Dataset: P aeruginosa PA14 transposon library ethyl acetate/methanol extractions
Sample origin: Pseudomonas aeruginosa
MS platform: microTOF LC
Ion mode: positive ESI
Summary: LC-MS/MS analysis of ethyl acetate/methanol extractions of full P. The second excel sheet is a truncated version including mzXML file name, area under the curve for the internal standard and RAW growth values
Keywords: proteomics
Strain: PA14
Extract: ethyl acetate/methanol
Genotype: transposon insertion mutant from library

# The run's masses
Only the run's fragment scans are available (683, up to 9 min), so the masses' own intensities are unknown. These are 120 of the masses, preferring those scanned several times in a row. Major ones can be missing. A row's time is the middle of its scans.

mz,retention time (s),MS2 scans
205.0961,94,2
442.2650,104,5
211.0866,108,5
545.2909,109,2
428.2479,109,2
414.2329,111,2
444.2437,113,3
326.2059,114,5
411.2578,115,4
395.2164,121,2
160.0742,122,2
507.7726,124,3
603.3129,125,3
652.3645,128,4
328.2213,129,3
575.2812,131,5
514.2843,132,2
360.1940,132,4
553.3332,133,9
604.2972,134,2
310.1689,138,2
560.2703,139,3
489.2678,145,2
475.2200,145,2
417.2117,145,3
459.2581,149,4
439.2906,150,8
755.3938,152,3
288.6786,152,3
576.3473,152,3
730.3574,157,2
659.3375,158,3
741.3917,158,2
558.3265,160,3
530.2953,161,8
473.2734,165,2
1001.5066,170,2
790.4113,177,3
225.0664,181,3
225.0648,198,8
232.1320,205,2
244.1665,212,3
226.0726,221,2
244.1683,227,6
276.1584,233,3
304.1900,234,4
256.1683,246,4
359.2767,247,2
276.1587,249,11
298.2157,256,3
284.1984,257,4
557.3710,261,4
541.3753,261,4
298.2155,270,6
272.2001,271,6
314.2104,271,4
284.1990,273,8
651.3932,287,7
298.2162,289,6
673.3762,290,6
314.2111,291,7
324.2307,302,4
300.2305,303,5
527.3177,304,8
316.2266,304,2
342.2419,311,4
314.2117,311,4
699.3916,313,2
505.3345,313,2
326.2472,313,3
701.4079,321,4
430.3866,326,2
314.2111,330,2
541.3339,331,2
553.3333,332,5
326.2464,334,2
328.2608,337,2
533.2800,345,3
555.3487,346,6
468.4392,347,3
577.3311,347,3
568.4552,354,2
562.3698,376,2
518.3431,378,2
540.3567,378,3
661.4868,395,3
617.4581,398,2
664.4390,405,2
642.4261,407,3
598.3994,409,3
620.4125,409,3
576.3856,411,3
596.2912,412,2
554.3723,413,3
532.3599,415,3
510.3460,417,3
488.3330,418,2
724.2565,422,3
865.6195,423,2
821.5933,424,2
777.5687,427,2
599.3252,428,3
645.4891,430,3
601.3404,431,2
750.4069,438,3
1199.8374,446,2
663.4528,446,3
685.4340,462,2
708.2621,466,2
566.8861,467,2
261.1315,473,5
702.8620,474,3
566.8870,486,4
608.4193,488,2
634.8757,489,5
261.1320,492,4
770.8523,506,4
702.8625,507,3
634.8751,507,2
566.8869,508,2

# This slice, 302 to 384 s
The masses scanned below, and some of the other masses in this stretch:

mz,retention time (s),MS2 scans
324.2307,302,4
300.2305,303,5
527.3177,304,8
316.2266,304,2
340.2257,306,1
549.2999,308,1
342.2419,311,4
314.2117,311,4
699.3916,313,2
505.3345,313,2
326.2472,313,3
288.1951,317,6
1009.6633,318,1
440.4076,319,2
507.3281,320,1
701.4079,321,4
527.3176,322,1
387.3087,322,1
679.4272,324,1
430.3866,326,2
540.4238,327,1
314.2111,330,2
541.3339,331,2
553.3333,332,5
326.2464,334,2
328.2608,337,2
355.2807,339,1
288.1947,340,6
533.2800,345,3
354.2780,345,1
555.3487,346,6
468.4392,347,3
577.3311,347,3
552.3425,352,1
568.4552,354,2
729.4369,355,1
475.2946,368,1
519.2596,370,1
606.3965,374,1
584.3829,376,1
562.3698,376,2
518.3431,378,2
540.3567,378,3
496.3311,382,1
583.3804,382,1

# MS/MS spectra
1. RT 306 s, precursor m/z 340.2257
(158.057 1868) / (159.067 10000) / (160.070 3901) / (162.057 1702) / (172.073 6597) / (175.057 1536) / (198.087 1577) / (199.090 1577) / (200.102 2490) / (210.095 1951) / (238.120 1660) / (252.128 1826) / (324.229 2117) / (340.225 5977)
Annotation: Best ion formula, uncertain: C22H30NO2+. Some main peaks are unassigned, so the spectrum may be mixed.

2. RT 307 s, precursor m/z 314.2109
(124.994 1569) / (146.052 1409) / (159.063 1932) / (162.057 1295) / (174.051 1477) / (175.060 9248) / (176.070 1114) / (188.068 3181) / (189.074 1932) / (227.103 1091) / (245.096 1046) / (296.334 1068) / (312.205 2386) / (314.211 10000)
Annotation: Best ion formula, uncertain: C20H28NO2+. Some main peaks are unassigned, so the spectrum may be mixed.

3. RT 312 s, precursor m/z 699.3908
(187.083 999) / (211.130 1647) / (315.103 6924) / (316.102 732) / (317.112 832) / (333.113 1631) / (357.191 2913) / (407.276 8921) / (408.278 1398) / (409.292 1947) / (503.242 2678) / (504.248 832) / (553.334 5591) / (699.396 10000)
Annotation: Ion C34H60NaO13+, likely [M+Na]+ of C34H60O13; structure open. Likely class: Fatty Acyls.
Structure candidates for C34H60O13 [M+Na]+, most likely first:
- CCCCCCCC=CC(CC(=O)O)OC(=O)CC(CCCCCCC)OC1OC(C)C(O)C(O)C1OC1OC(C)C(O)C(O)C1O (in silico): 0.12
- something else: 0.88
Peak assignments:
- 211.130 C10H20NaO3+
- 503.242 C22H40NaO11+
- 553.334 C28H50NaO9+
- 699.396 precursor

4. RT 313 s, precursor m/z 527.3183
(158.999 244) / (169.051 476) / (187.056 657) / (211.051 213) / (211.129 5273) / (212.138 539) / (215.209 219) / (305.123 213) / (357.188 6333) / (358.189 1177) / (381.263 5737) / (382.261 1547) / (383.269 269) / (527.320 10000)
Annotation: Likely Rha-C10-C10, CCCCCCCC(CC(=O)O)OC(=O)CC(CCCCCCC)OC1OC(C)C(O)C(O)C1O or a close isomer (C26H48O9, [M+Na]+). Likely class: Fatty Acyls.
Peak assignments:
- 169.051 C8H9O4+
- 211.129 C10H20NaO3+
- 527.320 precursor

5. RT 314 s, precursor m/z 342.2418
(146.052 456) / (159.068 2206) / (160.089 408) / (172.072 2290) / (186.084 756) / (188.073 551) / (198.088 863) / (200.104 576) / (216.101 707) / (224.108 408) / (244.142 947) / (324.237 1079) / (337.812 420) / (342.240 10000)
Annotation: The ion is C22H32NO2+.

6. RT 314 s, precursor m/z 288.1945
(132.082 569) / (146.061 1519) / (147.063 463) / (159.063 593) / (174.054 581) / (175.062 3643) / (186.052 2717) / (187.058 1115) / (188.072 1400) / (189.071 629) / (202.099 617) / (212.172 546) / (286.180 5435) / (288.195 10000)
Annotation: The ion is C18H26NO2+.

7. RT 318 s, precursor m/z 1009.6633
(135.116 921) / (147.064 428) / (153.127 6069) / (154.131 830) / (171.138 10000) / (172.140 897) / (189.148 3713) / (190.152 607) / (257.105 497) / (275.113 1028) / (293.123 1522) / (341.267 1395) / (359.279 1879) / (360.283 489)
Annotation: Best ion formula, uncertain: C52H97O18+.
Peak assignments:
- 135.116 C10H15+
- 147.064 C6H11O4+
- 153.127 C10H17O+
- 171.138 C10H19O2+
- 189.148 C10H21O3+
- 257.105 C12H17O6+
- 275.113 C12H19O7+
- 293.123 C12H21O8+
- 341.267 C20H37O4+
- 359.279 C20H39O5+

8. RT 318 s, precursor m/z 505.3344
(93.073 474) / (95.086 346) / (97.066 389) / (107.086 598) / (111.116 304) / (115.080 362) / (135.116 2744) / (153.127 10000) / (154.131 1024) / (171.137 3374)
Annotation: Likely Rha-C10-C10, CCCCCCCC(CC(=O)O)OC(=O)CC(CCCCCCC)OC1OC(C)C(O)C(O)C1O or a close isomer (C26H48O9, [M+H]+). Likely class: Fatty Acyls.
Peak assignments:
- 107.086 C8H11+
- 135.116 C10H15+
- 153.127 C10H17O+
- 171.137 C10H19O2+

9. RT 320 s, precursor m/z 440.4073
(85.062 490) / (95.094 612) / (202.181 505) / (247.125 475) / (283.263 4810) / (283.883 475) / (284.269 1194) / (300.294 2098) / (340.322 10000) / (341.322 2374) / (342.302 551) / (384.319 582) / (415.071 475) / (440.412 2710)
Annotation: Ion C27H54NO3+, likely [M+H]+ of C27H53NO3; structure open. This scan alone may not settle the call.
Structure candidates for C27H53NO3 [M+H]+, most likely first:
- CCCCCCCCCCCCCCCC(=O)OCCN1C(C)(C)CC(O)CC1(C)C (in silico): 0.15
- something else: 0.85
Peak assignments:
- 202.181 C11H24NO2+
- 283.263 C18H35O2+
- 340.322 C21H42NO2+
- 341.322 C25H41+
- 342.302 C20H40NO3+ loss of C7H14
- 440.412 precursor

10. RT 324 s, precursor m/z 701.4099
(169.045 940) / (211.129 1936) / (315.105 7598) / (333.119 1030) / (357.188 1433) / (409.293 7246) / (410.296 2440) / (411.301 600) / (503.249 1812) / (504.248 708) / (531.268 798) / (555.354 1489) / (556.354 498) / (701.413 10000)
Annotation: Tentatively CCCCCCCCCC(CC(=O)O)OC(=O)CC(CCCCCCC)OC1OC(C)C(O)C(O)C1OC1OC(C)C(O)C(O)C1O or a related isomer (C34H62O13, [M+Na]+). Likely class: Fatty Acyls.
Structure candidates for C34H62O13 [M+Na]+, most likely first:
- CCCCCCCCCC(CC(=O)O)OC(=O)CC(CCCCCCC)OC1OC(C)C(O)C(O)C1OC1OC(C)C(O)C(O)C1O: 0.38
- something else: 0.62
Peak assignments:
- 169.045 C6H10NaO4+
- 211.129 C10H20NaO3+
- 701.413 precursor

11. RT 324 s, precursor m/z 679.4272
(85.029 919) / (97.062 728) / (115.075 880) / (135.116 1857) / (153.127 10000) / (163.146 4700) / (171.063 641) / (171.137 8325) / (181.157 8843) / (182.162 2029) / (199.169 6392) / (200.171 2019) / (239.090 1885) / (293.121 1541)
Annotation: Appears at about the same time as scan 10, and together they fit one molecule, C34H62O13, as [M+Na]+ there and [M+H]+ here. From this scan alone: Tentatively CCCCCCCCCC(CC(=O)OC(CCCCCCC)CC(=O)O)OC1OC(C)C(O)C(O)C1OC1OC(C)C(O)C(O)C1O or a related isomer (C34H62O13, [M+H]+). Likely class: Fatty Acyls.
Structure candidates for C34H62O13 [M+H]+, most likely first:
- CCCCCCCCCC(CC(=O)OC(CCCCCCC)CC(=O)O)OC1OC(C)C(O)C(O)C1OC1OC(C)C(O)C(O)C1O: 0.18
- CCCCCCCCCC(CC(=O)O)OC(=O)CC(CCCCCCC)OC1OC(C)C(O)C(O)C1OC1OC(C)C(O)C(O)C1O: 0.14
- something else: 0.68
Peak assignments:
- 85.029 C4H5O2+
- 115.075 C6H11O2+
- 135.116 C10H15+
- 153.127 C10H17O+
- 163.146 C12H19+
- 171.063 C8H11O4+
- 171.137 C10H19O2+
- 181.157 C12H21O+
- 199.169 C12H23O2+
- 239.090 C12H15O5+
- 293.121 C12H21O8+

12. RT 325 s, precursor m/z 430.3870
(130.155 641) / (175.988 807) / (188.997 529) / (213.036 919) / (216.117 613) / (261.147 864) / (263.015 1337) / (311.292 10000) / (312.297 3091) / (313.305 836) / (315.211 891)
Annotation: Tentatively bis(2-hydroxyethyl)-methyl-(2-octadecanoyloxyethyl)azanium, CCCCCCCCCCCCCCCCCC(=O)OCC[N+](C)(CCO)CCO or a related isomer (C25H52NO4, [M]+).
Peak assignments:
- 311.292 C20H39O2+

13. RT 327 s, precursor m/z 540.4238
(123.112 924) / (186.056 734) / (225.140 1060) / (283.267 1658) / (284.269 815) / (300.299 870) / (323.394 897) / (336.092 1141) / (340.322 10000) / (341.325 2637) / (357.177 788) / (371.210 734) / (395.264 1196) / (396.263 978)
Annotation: Ion C31H58NO6+, likely [M+H]+ of C31H57NO6; structure open. Likely class: Fatty Acyls. This scan alone may not settle the call.
Structure candidates for C31H57NO6 [M+H]+, most likely first:
- CCCCCCCCCCCCCCCC(=O)OCCN1C(C)(C)CC(OC(=O)CCC(=O)O)CC1(C)C (in silico): 0.18
- something else: 0.82
Peak assignments:
- 186.056 C11H8NO2+
- 340.322 C21H42NO2+

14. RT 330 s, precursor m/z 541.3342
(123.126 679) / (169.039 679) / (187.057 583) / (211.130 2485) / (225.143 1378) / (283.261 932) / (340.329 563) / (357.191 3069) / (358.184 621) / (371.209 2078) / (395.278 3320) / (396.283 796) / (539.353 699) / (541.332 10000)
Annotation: Best ion formula, uncertain: C27H50NaO9+.
Structure candidates for C27H50O9 [M+Na]+, most likely first:
- CCCCCCCC(COC1OC(C)C(O)C(O)C1O)CC(=O)OC(CCCCCCC)CC(=O)O: 0.10
- something else: 0.90
Peak assignments:
- 187.057 C6H12NaO5+
- 211.130 C10H20NaO3+
- 283.261 C18H35O2+
- 371.209 C19H31O7+
- 541.332 precursor

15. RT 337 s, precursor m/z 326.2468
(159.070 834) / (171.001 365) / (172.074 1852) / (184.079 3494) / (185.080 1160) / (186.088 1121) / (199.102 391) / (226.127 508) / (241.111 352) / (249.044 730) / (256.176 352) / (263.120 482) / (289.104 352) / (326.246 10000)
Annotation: Best ion formula, uncertain: C22H32NO+. This scan alone may not settle the call.

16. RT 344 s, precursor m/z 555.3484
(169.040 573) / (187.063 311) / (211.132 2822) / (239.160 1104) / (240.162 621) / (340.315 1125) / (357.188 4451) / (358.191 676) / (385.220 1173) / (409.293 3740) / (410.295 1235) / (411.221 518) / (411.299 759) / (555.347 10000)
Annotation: Tentatively CCCCCCCCCC(CC(=O)O)OC(=O)CC(CCCCCCC)OC1OC(C)C(O)C(O)C1O or a related isomer (C28H52O9, [M+Na]+). Likely class: Fatty Acyls.
Structure candidates for C28H52O9 [M+Na]+, most likely first:
- CCCCCCCCCC(CC(=O)O)OC(=O)CC(CCCCCCC)OC1OC(C)C(O)C(O)C1O: 0.40
- CCCCCCCCCC(CC(=O)OC(CCCCCCC)CC(=O)O)OC1OC(C)C(O)C(O)C1O: 0.15
- something else: 0.45
Peak assignments:
- 239.160 C12H24NaO3+
- 409.293 C22H42NaO5+
- 555.347 precursor

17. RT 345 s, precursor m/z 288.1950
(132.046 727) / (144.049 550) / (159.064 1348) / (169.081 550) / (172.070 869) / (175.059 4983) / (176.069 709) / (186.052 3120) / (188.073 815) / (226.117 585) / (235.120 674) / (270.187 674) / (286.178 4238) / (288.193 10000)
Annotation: The ion is C18H26NO2+. This scan alone may not settle the call.

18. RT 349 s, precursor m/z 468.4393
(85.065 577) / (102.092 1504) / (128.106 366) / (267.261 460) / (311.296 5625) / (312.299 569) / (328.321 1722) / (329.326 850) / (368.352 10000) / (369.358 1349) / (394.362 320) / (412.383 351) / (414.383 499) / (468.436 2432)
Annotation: Likely CCCCCCCCCCCCCCCCCC(=O)OCCN1C(C)(C)CC(O)CC1(C)C or a close isomer (C29H57NO3, [M+H]+). Likely class: Fatty Acyls.
Peak assignments:
- 85.065 C5H9O+
- 102.092 C5H12NO+
- 311.296 C20H39O2+
- 328.321 C20H42NO2+
- 368.352 C23H46NO2+
- 468.436 precursor

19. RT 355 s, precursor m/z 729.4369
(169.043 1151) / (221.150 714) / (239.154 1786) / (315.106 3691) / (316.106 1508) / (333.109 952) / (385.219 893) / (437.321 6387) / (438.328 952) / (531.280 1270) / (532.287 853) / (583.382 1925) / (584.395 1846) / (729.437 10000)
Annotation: Ion C36H66NaO13+, likely [M+Na]+ of C36H66O13; structure open.
Structure candidates for C36H66O13 [M+Na]+, most likely first:
- CCCCCCCCCC(CC(=O)O)OC(=O)CC(CCCCCCCCC)OC1OC(C)C(O)C(O)C1OC1OC(C)C(O)C(O)C1O: 0.48
- something else: 0.52
Peak assignments:
- 221.150 C12H22NaO2+
- 583.382 C30H56NaO9+
- 729.437 precursor

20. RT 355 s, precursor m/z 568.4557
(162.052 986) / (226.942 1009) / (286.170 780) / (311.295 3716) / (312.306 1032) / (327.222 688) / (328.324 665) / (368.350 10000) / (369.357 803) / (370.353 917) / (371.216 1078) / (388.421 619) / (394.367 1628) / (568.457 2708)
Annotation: Ion C33H62NO6+, likely [M+H]+ of C33H61NO6; structure open. This scan alone may not settle the call.
Structure candidates for C33H61NO6 [M+H]+, most likely first:
- CCCCCCCCCCCCCCCCCC(=O)OCCN1C(C)(C)CC(OC(=O)CCC(=O)O)CC1(C)C (in silico): 0.15
- something else: 0.85
Peak assignments:
- 311.295 C20H39O2+
- 328.324 C20H42NO2+
- 368.350 C23H46NO2+
- 394.367 C25H48NO2+
- 568.457 precursor

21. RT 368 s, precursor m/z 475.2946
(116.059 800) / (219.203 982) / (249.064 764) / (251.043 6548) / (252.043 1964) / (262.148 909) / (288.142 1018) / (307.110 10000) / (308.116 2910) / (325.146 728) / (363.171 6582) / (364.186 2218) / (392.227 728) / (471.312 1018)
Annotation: Ion C28H44O4P+, likely [M+H]+ of C28H43O4P; structure open.
Peak assignments:
- 307.110 C16H20O4P+
- 363.171 C20H28O4P+

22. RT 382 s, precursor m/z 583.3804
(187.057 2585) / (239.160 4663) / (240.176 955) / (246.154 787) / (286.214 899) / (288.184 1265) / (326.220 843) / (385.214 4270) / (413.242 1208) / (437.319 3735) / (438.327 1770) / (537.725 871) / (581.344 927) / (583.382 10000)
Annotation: Ion C30H56NaO9+, likely [M+Na]+ of C30H56O9; structure open. Likely class: Fatty Acyls. This scan alone may not settle the call.
Structure candidates for C30H56O9 [M+Na]+, most likely first:
- CCCCCCCCCC(CC(=O)O)OC(=O)CC(CCCCCCCCC)OC1OC(C)C(O)C(O)C1O: 0.45
- something else: 0.55
Peak assignments:
- 187.057 C6H12NaO5+
- 239.160 C12H24NaO3+
- 437.319 C24H46NaO5+
- 583.382 precursor

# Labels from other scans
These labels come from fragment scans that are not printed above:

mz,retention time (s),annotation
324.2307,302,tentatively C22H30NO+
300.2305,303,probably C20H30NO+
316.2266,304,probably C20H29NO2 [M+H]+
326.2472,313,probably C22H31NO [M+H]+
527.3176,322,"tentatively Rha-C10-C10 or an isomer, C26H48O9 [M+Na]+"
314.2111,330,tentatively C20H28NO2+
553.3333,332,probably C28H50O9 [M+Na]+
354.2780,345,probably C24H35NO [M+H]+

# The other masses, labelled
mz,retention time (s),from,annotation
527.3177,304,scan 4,"likely Rha-C10-C10 or an isomer, C26H48O9 [M+Na]+"
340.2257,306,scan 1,tentatively C22H30NO2+ (the spectrum may be mixed)
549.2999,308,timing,probably [M+2Na-H]+ of the molecule that gives 505.3345 (likely Rha-C10-C10 or an isomer)
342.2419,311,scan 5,probably C22H32NO2+
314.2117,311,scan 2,tentatively C20H28NO2+ (the spectrum may be mixed)
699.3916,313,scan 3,probably C34H60O13 [M+Na]+
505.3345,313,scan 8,"likely Rha-C10-C10 or an isomer, C26H48O9 [M+H]+"
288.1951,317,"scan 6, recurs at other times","probably C18H26NO2+ (perhaps background, or a peak's tail)"
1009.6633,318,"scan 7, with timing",probably [2M+H]+ of the molecule that gives 505.3345 (likely Rha-C10-C10 or an isomer)
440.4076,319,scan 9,probably C27H53NO3 [M+H]+
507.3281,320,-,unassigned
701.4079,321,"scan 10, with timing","tentatively CCCCCCCCCC(CC(=O)O)OC(=O)CC(CCCCCCC)OC1OC(C)C(O)C(O)C1OC1OC(C)C(O)C(O)C1O or an isomer, C34H62O13 [M+Na]+, though it may just be [M+Na]+ of the molecule that gives 679.4272 (C34H62O13)"
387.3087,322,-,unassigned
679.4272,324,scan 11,"tentatively CCCCCCCCCC(CC(=O)OC(CCCCCCC)CC(=O)O)OC1OC(C)C(O)C(O)C1OC1OC(C)C(O)C(O)C1O or an isomer, C34H62O13 [M+H]+"
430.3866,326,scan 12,"tentatively bis(2-hydroxyethyl)-methyl-(2-octadecanoyloxyethyl)azanium or an isomer, C25H52NO4 [M]+, usually a lab contaminant"
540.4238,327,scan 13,probably C31H57NO6 [M+H]+
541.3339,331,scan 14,tentatively C27H50NaO9+
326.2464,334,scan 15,tentatively C22H32NO+
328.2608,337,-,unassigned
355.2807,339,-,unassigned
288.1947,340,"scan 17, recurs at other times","probably C18H26NO2+ (perhaps background, or a peak's tail)"
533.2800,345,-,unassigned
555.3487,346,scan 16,"tentatively CCCCCCCCCC(CC(=O)O)OC(=O)CC(CCCCCCC)OC1OC(C)C(O)C(O)C1O or an isomer, C28H52O9 [M+Na]+"
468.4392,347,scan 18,"likely CCCCCCCCCCCCCCCCCC(=O)OCCN1C(C)(C)CC(O)CC1(C)C or an isomer, C29H57NO3 [M+H]+, usually a lab contaminant"
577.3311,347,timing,probably [M+2Na-H]+ of the molecule that gives 555.3487 (C28H52O9)
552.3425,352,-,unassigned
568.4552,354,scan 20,probably C33H61NO6 [M+H]+
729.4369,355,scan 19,probably C36H66O13 [M+Na]+
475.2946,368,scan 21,probably C28H43O4P [M+H]+
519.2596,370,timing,probably [M+2Na-H]+ of the molecule that gives 475.2946 (C28H43O4P)
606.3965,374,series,"probably an ethoxylated polymer, in a series with steps of C2H4O"
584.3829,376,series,"probably an ethoxylated polymer, in a series with steps of C2H4O"
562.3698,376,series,"probably an ethoxylated polymer, in a series with steps of C2H4O"
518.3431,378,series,"probably an ethoxylated polymer, in a series with steps of C2H4O"
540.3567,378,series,"probably an ethoxylated polymer, in a series with steps of C2H4O"
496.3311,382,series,"probably an ethoxylated polymer, in a series with steps of C2H4O"
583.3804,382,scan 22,probably C30H56O9 [M+Na]+

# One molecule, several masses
- At 313 s, 3 masses probably come from one molecule, likely Rha-C10-C10 or an isomer (C26H48O9): 505.3345 [M+H]+, 549.2999 [M+2Na-H]+ and 1009.6633 [2M+H]+.
- At 346 s, 2 masses probably come from one molecule, tentatively CCCCCCCCCC(CC(=O)O)OC(=O)CC(CCCCCCC)OC1OC(C)C(O)C(O)C1O or an isomer (C28H52O9): 555.3487 [M+Na]+ and 577.3311 [M+2Na-H]+.
- At 368 s, 2 masses probably come from one molecule, C28H43O4P: 475.2946 [M+H]+ and 519.2596 [M+2Na-H]+.